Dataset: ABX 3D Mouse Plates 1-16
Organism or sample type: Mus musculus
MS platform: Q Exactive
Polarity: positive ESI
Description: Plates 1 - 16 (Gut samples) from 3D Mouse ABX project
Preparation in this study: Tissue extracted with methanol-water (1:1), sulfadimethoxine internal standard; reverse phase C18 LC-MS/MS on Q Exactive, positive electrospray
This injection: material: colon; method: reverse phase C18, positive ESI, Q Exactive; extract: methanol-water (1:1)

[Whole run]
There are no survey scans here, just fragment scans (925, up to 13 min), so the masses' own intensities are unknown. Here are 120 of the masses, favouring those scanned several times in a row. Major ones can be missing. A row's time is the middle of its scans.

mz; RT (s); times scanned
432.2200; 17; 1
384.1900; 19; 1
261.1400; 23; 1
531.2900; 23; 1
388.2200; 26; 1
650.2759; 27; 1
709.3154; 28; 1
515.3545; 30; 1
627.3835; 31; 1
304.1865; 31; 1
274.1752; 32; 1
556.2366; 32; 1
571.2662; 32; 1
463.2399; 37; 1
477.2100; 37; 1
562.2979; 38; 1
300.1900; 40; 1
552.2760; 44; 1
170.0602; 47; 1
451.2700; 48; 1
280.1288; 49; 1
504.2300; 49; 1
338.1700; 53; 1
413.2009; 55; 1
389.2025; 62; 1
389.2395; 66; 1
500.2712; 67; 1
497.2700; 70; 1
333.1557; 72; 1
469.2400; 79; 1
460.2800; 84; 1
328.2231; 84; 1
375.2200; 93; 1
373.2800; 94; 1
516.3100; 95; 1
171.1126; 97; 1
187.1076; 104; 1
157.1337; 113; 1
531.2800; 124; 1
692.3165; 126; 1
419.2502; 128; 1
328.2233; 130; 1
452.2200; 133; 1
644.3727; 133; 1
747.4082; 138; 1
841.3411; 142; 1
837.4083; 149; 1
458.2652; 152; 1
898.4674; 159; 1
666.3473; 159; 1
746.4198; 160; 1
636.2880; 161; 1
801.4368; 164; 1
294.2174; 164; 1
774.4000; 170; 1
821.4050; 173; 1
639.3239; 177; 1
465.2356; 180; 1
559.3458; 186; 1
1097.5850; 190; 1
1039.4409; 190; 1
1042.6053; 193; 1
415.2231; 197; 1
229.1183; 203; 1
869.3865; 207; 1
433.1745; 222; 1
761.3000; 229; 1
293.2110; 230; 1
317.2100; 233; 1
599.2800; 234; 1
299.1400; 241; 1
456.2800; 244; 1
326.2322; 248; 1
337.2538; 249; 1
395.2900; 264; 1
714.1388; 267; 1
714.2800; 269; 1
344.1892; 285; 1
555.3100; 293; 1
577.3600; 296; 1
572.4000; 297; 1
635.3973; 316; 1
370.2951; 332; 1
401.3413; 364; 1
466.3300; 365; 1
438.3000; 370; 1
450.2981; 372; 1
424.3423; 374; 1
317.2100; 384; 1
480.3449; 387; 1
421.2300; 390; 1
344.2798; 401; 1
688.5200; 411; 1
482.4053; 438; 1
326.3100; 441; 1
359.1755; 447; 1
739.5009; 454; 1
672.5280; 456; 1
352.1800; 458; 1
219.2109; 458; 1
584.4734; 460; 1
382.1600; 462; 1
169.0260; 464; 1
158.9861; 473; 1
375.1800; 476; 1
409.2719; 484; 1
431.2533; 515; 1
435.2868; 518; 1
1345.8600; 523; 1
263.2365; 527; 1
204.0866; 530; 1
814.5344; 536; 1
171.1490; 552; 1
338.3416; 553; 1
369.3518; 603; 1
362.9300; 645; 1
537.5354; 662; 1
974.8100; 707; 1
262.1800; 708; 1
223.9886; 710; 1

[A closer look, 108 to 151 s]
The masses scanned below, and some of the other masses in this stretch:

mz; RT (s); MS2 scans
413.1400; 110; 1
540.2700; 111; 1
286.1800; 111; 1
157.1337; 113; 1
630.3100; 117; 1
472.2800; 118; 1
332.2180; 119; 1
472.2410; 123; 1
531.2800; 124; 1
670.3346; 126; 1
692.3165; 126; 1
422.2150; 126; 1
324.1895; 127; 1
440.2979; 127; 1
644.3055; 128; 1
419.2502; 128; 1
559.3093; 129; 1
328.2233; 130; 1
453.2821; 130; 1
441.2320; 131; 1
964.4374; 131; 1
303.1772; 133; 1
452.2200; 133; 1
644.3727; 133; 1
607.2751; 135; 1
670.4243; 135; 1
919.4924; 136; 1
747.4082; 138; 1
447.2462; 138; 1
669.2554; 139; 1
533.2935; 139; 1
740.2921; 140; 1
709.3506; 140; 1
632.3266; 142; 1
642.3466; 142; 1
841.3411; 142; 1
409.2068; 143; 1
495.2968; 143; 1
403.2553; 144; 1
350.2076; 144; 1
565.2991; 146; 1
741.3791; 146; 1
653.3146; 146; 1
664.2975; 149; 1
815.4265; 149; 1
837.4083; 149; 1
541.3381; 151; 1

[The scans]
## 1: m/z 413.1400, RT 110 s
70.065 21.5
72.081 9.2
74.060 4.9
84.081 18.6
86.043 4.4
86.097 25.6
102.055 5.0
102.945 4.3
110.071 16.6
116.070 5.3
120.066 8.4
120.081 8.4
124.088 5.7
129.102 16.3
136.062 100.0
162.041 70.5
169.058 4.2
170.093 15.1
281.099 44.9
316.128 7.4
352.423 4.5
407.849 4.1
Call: [M+H]+ of C15H20N6O8, probably N6-Threonylcarbamoyladenosine, CC(O)C(NC(=O)Nc1ncnc2c1ncn2C1OC(CO)C(O)C1O)C(=O)O. Confidence 0.70. Class: Purine nucleosides.
Fragment ions:
m/z 70.065 C4H8N+
m/z 72.081 C4H10N+
m/z 74.060 C3H8NO+
m/z 84.081 C5H10N+
m/z 86.097 C5H12N+
m/z 102.055 C4H8NO2+
m/z 110.071 C5H8N3+
m/z 116.070 C5H10NO2+
m/z 120.066 C4H10NO3+
m/z 120.081 C8H10N+
m/z 124.088 C6H10N3+
m/z 136.062 C5H6N5+ protonated adenine
m/z 162.041 C6H4N5O+
m/z 170.093 C7H12N3O2+
m/z 281.099 C10H13N6O4+ (loss of C5H8O4)
Possible structures for C15H20N6O8 [M+H]+ (probability):
N6-Threonylcarbamoyladenosine, CC(O)C(NC(=O)Nc1ncnc2c1ncn2C1OC(CO)C(O)C1O)C(=O)O 70%
other 30%

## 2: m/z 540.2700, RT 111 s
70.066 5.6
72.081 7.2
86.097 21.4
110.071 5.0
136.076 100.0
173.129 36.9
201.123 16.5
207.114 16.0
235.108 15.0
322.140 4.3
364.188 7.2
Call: Ion formula probably C21H42N5O9S+. Another ion of the same compound would help confirm this. Confidence 0.57.
Fragment ions:
m/z 70.066 C4H8N+
m/z 72.081 C4H10N+
m/z 86.097 C5H12N+
m/z 110.071 C5H8N3+
m/z 136.076 C8H10NO+
m/z 173.129 C8H17N2O2+
m/z 201.123 C9H17N2O3+
m/z 207.114 C11H15N2O2+
m/z 235.108 C12H15N2O3+
m/z 364.188 C18H26N3O5+

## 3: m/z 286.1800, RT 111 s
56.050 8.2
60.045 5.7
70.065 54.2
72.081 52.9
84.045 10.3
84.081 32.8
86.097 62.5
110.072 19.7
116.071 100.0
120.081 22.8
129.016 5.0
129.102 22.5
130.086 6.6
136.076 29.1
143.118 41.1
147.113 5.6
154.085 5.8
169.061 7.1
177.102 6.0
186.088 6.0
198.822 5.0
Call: Candidate ion formulas, none certain: C18H24NO2+, score 0.70. The first would be C18H23NO2 as [M+H]+. Assuming C18H24NO2+: assigned product ions: 136.076 C8H10NO+, 130.086 C6H12NO2+, 120.081 C8H10N+, 116.071 C5H10NO2+, 86.097 C5H12N+, 84.081 C5H10N+, 84.045 C4H6NO+, 72.081 C4H10N+, 70.065 C4H8N+, 60.045 C2H6NO+, 56.050 C3H6N+. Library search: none.

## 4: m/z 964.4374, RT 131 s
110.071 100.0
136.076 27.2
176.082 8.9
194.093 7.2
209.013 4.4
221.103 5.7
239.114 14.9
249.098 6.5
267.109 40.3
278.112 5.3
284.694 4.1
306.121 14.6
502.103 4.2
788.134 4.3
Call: Low-mass fragments fit 136.076 C8H10NO+, 110.071 C5H8N3+. Formula: undetermined. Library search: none.

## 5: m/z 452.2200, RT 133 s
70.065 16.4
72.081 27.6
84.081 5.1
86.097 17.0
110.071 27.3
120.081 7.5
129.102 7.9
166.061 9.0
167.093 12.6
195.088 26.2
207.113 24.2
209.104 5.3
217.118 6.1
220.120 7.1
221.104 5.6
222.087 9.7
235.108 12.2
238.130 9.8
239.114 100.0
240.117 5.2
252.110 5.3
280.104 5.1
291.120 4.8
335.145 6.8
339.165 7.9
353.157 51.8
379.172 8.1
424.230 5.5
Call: Low-mass fragments fit 167.093 C7H11N4O+, 120.081 C8H10N+, 110.071 C5H8N3+, 86.097 C5H12N+, 84.081 C5H10N+, 72.081 C4H10N+, 70.065 C4H8N+. Formula: undetermined. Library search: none.

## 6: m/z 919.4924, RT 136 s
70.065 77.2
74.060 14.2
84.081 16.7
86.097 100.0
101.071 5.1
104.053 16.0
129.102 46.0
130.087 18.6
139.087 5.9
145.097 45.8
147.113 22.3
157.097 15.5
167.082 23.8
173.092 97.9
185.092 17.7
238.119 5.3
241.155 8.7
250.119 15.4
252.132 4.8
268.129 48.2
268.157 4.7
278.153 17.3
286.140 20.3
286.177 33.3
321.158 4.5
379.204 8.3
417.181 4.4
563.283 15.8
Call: Low-mass fragments fit 173.092 C7H13N2O3+, 167.082 C8H11N2O2+, 147.113 C6H15N2O2+, 145.097 C6H13N2O2+, 139.087 C7H11N2O+, 130.087 C6H12NO2+, 101.071 C4H9N2O+, 86.097 C5H12N+, 84.081 C5H10N+, 74.060 C3H8NO+, 70.065 C4H8N+. Formula: undetermined. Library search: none.

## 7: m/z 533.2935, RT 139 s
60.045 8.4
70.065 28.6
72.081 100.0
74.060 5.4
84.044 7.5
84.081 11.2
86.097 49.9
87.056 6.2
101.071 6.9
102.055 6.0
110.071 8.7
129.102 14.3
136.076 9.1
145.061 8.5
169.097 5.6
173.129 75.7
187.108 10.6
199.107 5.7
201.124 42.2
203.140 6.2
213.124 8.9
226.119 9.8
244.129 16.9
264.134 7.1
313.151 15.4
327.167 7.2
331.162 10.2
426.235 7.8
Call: Ion formula probably C22H41N6O9+. Confidence 0.56.
Fragment ions:
m/z 60.045 C2H6NO+
m/z 70.065 C4H8N+
m/z 72.081 C4H10N+
m/z 74.060 C3H8NO+
m/z 84.044 C4H6NO+
m/z 84.081 C5H10N+
m/z 86.097 C5H12N+
m/z 87.056 C3H7N2O+
m/z 101.071 C4H9N2O+
m/z 102.055 C4H8NO2+
m/z 110.071 C5H8N3+
m/z 136.076 C8H10NO+
m/z 145.061 C5H9N2O3+
m/z 169.097 C8H13N2O2+
m/z 173.129 C8H17N2O2+
m/z 187.108 C8H15N2O3+
m/z 199.107 C9H15N2O3+
m/z 201.124 C9H17N2O3+
m/z 203.140 C9H19N2O3+
m/z 213.124 C10H17N2O3+
m/z 226.119 C10H16N3O3+
m/z 244.129 C10H18N3O4+
m/z 264.134 C13H18N3O3+
m/z 331.162 C13H23N4O6+
m/z 426.235 C19H32N5O6+ (loss of C3H9NO3)

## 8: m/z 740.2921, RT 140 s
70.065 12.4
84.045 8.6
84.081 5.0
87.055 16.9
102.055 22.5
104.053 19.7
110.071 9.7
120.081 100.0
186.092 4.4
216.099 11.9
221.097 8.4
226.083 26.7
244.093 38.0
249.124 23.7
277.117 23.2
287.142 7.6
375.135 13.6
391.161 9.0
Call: Low-mass fragments fit 120.081 C8H10N+, 110.071 C5H8N3+, 102.055 C4H8NO2+, 87.055 C3H7N2O+, 84.045 C4H6NO+, 70.065 C4H8N+. Candidate ion formulas, none certain: C39H42N5O10+, score 0.09. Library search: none.

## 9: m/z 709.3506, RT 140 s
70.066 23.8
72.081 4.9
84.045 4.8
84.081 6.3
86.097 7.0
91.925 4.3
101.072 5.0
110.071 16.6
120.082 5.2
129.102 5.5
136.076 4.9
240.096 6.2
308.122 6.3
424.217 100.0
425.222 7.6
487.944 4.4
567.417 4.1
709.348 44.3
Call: Low-mass fragments fit 120.082 C8H10N+, 110.071 C5H8N3+, 101.072 C4H9N2O+, 86.097 C5H12N+, 84.081 C5H10N+, 70.066 C4H8N+. Formula: undetermined. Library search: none.

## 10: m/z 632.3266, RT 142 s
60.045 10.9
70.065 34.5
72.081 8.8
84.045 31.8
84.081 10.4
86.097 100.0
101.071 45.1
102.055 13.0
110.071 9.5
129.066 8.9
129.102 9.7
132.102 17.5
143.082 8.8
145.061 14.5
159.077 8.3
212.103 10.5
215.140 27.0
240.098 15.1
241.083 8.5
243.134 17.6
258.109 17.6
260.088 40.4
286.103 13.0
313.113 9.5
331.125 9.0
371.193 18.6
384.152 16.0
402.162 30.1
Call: Ion C26H46N7O11+, likely [M+H]+ of C26H45N7O11; structure open. Confidence 0.75.
Fragment ions:
m/z 60.045 C2H6NO+
m/z 70.065 C4H8N+
m/z 72.081 C4H10N+
m/z 84.045 C4H6NO+
m/z 84.081 C5H10N+
m/z 86.097 C5H12N+
m/z 101.071 C4H9N2O+
m/z 102.055 C4H8NO2+
m/z 110.071 C5H8N3+
m/z 129.066 C5H9N2O2+
m/z 132.102 C6H14NO2+
m/z 143.082 C6H11N2O2+
m/z 145.061 C5H9N2O3+
m/z 159.077 C6H11N2O3+
m/z 212.103 C9H14N3O3+
m/z 215.140 C10H19N2O3+
m/z 240.098 C10H14N3O4+
m/z 243.134 C11H19N2O4+
m/z 258.109 C10H16N3O5+
m/z 260.088 C9H14N3O6+
m/z 286.103 C11H16N3O6+
m/z 313.113 C11H21O10+
m/z 402.162 C15H24N5O8+

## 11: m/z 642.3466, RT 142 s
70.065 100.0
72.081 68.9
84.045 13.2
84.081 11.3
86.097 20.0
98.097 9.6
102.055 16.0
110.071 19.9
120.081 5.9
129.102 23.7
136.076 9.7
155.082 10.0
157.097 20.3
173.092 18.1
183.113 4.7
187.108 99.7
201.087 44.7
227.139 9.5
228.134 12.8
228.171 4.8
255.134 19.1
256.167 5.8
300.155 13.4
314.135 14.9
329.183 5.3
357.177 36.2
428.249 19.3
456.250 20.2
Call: Ion formula probably C32H52NO12+. This spectrum alone may not be enough to confirm it.

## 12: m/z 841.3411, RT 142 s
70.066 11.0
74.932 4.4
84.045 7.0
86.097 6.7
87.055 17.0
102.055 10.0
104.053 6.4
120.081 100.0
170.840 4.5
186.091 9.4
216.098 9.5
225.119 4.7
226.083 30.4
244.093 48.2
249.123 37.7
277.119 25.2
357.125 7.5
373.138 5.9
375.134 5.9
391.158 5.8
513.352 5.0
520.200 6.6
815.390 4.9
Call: Low-mass fragments fit 120.081 C8H10N+, 102.055 C4H8NO2+, 87.055 C3H7N2O+, 86.097 C5H12N+, 84.045 C4H6NO+, 70.066 C4H8N+. Formula: undetermined. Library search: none.

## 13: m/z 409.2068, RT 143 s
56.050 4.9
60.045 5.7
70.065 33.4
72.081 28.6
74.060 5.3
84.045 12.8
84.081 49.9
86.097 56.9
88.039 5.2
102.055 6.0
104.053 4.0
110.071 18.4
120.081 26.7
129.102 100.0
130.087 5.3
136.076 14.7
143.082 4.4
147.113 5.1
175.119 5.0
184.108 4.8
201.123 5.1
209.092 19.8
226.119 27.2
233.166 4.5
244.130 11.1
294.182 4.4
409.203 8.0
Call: Low-mass fragments fit 147.113 C6H15N2O2+, 136.076 C8H10NO+, 130.087 C6H12NO2+, 120.081 C8H10N+, 110.071 C5H8N3+, 102.055 C4H8NO2+, 88.039 C3H6NO2+, 86.097 C5H12N+, 84.081 C5H10N+, 84.045 C4H6NO+, 74.060 C3H8NO+, 72.081 C4H10N+, 70.065 C4H8N+, 60.045 C2H6NO+. Candidate ion formulas, none certain: C19H29N4O6+, score 0.14. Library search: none.

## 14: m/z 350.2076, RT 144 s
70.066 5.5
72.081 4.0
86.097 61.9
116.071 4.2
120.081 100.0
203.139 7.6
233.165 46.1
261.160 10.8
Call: [M+H]+ of C18H27N3O4; a weak lead is Phe-Ile-Ala, CCC(C)C(NC(=O)C(N)Cc1ccccc1)C(=O)NC(C)C(=O)O or something close to it. Confidence 0.52. Class: Polypeptides.
Fragment ions:
m/z 70.066 C4H8N+
m/z 72.081 C4H10N+
m/z 86.097 C5H12N+
m/z 116.071 C5H10NO2+
m/z 120.081 C8H10N+
m/z 203.139 C9H19N2O3+ (loss of C9H9NO)
m/z 233.165 C14H21N2O+ (loss of C4H7NO3)
m/z 261.160 C15H21N2O2+ (loss of C3H7NO2)
Possible structures for C18H27N3O4 [M+H]+ (probability):
Phe-Ile-Ala, CCC(C)C(NC(=O)C(N)Cc1ccccc1)C(=O)NC(C)C(=O)O 7%
Leu-Phe-Ala, CC(C)CC(N)C(=O)NC(Cc1ccccc1)C(=O)NC(C)C(=O)O 6%
Ile-Phe-Ala, CCC(C)C(N)C(=O)NC(Cc1ccccc1)C(=O)NC(C)C(=O)O 4%
Phe-Ala-Ile, CCC(C)C(NC(=O)C(C)NC(=O)C(N)Cc1ccccc1)C(=O)O 3%
other 80%

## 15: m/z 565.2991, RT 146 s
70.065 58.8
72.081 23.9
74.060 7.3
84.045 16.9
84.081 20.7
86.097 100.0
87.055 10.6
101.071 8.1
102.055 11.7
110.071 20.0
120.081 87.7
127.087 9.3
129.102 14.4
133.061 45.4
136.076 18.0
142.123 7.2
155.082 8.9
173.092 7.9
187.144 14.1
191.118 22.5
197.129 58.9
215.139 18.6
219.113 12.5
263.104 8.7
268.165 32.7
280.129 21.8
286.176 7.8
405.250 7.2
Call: Ion C26H41N6O8+, likely [M+H]+ of C26H40N6O8; structure open. Confidence 0.87.
Fragment ions:
m/z 70.065 C4H8N+
m/z 72.081 C4H10N+
m/z 74.060 C3H8NO+
m/z 84.045 C4H6NO+
m/z 84.081 C5H10N+
m/z 86.097 C5H12N+
m/z 87.055 C3H7N2O+
m/z 101.071 C4H9N2O+
m/z 102.055 C4H8NO2+
m/z 110.071 C5H8N3+
m/z 120.081 C8H10N+
m/z 127.087 C6H11N2O+
m/z 133.061 C4H9N2O3+
m/z 136.076 C8H10NO+
m/z 142.123 C8H16NO+
m/z 155.082 C7H11N2O2+
m/z 173.092 C7H13N2O3+
m/z 187.144 C9H19N2O2+
m/z 191.118 C11H15N2O+
m/z 197.129 C10H17N2O2+
m/z 215.139 C10H19N2O3+
m/z 219.113 C12H15N2O2+
m/z 268.165 C13H22N3O3+
m/z 286.176 C13H24N3O4+
Possible structures for C26H40N6O8 [M+H]+ (probability):
CC(C)CC(N)C(=O)NC(C(=O)NC(C)C(=O)NC(Cc1ccccc1)C(=O)NC(CC(N)=O)C(=O)O)C(C)O (in silico) 17%
other 83%

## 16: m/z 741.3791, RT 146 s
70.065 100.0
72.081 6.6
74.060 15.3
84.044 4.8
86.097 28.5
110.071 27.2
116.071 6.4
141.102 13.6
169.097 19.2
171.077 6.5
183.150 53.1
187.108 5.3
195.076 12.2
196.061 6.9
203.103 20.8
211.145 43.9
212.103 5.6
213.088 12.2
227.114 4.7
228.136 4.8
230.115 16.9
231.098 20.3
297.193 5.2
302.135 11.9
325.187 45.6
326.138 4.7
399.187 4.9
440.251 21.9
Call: Ion C32H53N8O12+, likely [M+H]+ of C32H52N8O12; structure open. Confidence 0.70.
Fragment ions:
m/z 70.065 C4H8N+
m/z 72.081 C4H10N+
m/z 74.060 C3H8NO+
m/z 84.044 C4H6NO+
m/z 86.097 C5H12N+
m/z 110.071 C5H8N3+
m/z 116.071 C5H10NO2+
m/z 141.102 C7H13N2O+
m/z 169.097 C8H13N2O2+
m/z 171.077 C7H11N2O3+
m/z 183.150 C10H19N2O+
m/z 187.108 C8H15N2O3+
m/z 195.076 C9H11N2O3+
m/z 196.061 C9H10NO4+
m/z 203.103 C8H15N2O4+
m/z 211.145 C11H19N2O2+
m/z 212.103 C9H14N3O3+
m/z 297.193 C14H25N4O3+
m/z 302.135 C12H20N3O6+
m/z 326.138 C15H16N7O2+
Possible structures for C32H52N8O12 [M+H]+ (probability):
CC(C)CC(NC(=O)C1CCCN1C(=O)C(C)NC(=O)C(CCC(=O)O)NC(=O)C(N)C(C)O)C(=O)NC(CC(N)=O)C(=O)N1CCCC1C(=O)O (in silico) 12%
other 88%

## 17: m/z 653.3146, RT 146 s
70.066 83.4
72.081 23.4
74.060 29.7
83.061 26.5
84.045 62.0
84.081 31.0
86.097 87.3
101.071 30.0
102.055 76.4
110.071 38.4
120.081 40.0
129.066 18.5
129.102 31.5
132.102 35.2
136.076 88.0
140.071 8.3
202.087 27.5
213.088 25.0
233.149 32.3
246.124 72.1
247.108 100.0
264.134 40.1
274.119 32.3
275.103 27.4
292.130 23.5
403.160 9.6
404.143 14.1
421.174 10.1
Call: Ion formula probably C27H46N6NaO11+. Another ion of the same compound would help confirm this. Confidence 0.55.
Fragment ions:
m/z 70.066 C4H8N+
m/z 72.081 C4H10N+
m/z 74.060 C3H8NO+
m/z 83.061 C4H7N2+
m/z 84.045 C4H6NO+
m/z 84.081 C5H10N+
m/z 86.097 C5H12N+
m/z 101.071 C4H9N2O+
m/z 102.055 C4H8NO2+
m/z 110.071 C5H8N3+
m/z 120.081 C8H10N+
m/z 129.066 C5H9N2O2+
m/z 132.102 C6H14NO2+
m/z 136.076 C8H10NO+
m/z 140.071 C7H10NO2+
m/z 202.087 C12H12NO2+
m/z 213.088 C9H13N2O4+
m/z 246.124 C13H16N3O2+
m/z 247.108 C13H15N2O3+
m/z 264.134 C13H18N3O3+
m/z 274.119 C14H16N3O3+

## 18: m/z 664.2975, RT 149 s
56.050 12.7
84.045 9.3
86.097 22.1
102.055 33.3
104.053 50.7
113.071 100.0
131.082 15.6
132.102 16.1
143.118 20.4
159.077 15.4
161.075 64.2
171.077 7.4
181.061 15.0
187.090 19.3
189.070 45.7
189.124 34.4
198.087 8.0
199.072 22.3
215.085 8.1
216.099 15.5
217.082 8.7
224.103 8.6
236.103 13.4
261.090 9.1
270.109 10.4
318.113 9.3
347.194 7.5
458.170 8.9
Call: Ion C26H46N7O11S+, likely [M+H]+ of C26H45N7O11S; structure open. Confidence 0.89.
Fragment ions:
m/z 56.050 C3H6N+
m/z 84.045 C4H6NO+
m/z 86.097 C5H12N+
m/z 102.055 C4H8NO2+
m/z 104.053 C4H10NS+
m/z 113.071 C5H9N2O+
m/z 131.082 C5H11N2O2+
m/z 132.102 C6H14NO2+
m/z 143.118 C7H15N2O+
m/z 159.077 C6H11N2O3+
m/z 161.075 C6H13N2OS+
m/z 171.077 C7H11N2O3+
m/z 181.061 C8H9N2O3+
m/z 187.090 C8H15N2OS+
m/z 189.124 C8H17N2O3+
m/z 198.087 C8H12N3O3+
m/z 199.072 C8H11N2O4+
m/z 217.082 C8H13N2O5+
m/z 224.103 C10H14N3O3+
m/z 236.103 C11H14N3O3+
m/z 270.109 C11H16N3O5+

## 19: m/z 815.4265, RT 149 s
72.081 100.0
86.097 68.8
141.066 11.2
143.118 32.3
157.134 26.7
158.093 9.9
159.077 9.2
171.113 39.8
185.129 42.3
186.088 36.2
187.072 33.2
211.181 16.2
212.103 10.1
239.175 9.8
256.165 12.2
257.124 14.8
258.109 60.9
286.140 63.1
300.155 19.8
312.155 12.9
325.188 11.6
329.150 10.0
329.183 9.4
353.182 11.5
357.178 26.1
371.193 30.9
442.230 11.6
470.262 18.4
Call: Low-mass fragments fit 171.113 C8H15N2O2+, 159.077 C6H11N2O3+, 158.093 C6H12N3O2+, 157.134 C8H17N2O+, 143.118 C7H15N2O+, 141.066 C6H9N2O2+, 86.097 C5H12N+, 72.081 C4H10N+. Formula: undetermined. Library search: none.

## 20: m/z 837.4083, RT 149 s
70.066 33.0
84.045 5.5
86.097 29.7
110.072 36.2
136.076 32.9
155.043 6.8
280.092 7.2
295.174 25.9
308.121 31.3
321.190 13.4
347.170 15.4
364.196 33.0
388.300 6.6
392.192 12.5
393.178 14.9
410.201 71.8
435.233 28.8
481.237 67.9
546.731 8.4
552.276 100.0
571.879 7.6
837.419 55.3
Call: Low-mass fragments fit 136.076 C8H10NO+, 110.072 C5H8N3+, 86.097 C5H12N+, 84.045 C4H6NO+, 70.066 C4H8N+. Formula: undetermined. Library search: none.

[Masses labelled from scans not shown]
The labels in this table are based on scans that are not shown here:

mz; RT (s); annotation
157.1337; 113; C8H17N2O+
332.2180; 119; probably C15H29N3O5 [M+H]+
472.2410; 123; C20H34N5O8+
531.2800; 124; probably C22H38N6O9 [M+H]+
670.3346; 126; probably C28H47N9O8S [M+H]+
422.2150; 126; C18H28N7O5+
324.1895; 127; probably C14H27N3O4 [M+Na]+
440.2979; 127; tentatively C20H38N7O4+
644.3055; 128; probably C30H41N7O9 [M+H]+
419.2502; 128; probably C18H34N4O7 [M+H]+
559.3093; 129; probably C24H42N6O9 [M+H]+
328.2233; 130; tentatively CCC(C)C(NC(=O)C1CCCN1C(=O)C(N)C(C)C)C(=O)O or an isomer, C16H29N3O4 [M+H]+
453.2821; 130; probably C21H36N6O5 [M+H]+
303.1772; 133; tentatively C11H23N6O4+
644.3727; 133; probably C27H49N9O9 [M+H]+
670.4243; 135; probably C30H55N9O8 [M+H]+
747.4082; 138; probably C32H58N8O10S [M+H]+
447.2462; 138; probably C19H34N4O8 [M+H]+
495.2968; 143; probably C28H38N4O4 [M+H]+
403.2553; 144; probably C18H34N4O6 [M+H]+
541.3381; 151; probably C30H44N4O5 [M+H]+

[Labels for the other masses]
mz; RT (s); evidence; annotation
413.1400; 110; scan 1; likely N6-Threonylcarbamoyladenosine, C15H20N6O8 [M+H]+
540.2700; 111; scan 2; tentatively C21H42N5O9S+
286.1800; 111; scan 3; not assigned
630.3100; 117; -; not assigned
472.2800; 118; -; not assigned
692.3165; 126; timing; probably [M+Na]+ of the molecule that gives 670.3346 (C28H47N9O8S)
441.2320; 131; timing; probably [M+Na]+ of the molecule that gives 419.2502 (C18H34N4O7)
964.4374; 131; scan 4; not assigned
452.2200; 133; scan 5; not assigned
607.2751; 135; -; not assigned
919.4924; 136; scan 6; not assigned
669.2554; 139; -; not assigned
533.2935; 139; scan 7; tentatively C22H41N6O9+
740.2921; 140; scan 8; not assigned
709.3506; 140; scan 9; not assigned
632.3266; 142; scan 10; probably C26H45N7O11 [M+H]+
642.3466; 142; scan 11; tentatively C32H52NO12+
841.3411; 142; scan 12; not assigned
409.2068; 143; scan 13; not assigned
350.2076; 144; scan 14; tentatively Phe-Ile-Ala or an isomer, C18H27N3O4 [M+H]+
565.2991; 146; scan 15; probably C26H40N6O8 [M+H]+
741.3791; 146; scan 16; probably C32H52N8O12 [M+H]+
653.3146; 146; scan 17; tentatively C27H46N6NaO11+
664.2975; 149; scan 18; probably C26H45N7O11S [M+H]+
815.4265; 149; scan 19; not assigned
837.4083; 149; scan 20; not assigned

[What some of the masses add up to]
- At 126 s, 2 masses probably come from one molecule, C28H47N9O8S: 670.3346 [M+H]+ and 692.3165 [M+Na]+.
- At 128 s, 2 masses probably come from one molecule, C18H34N4O7: 419.2502 [M+H]+ and 441.2320 [M+Na]+.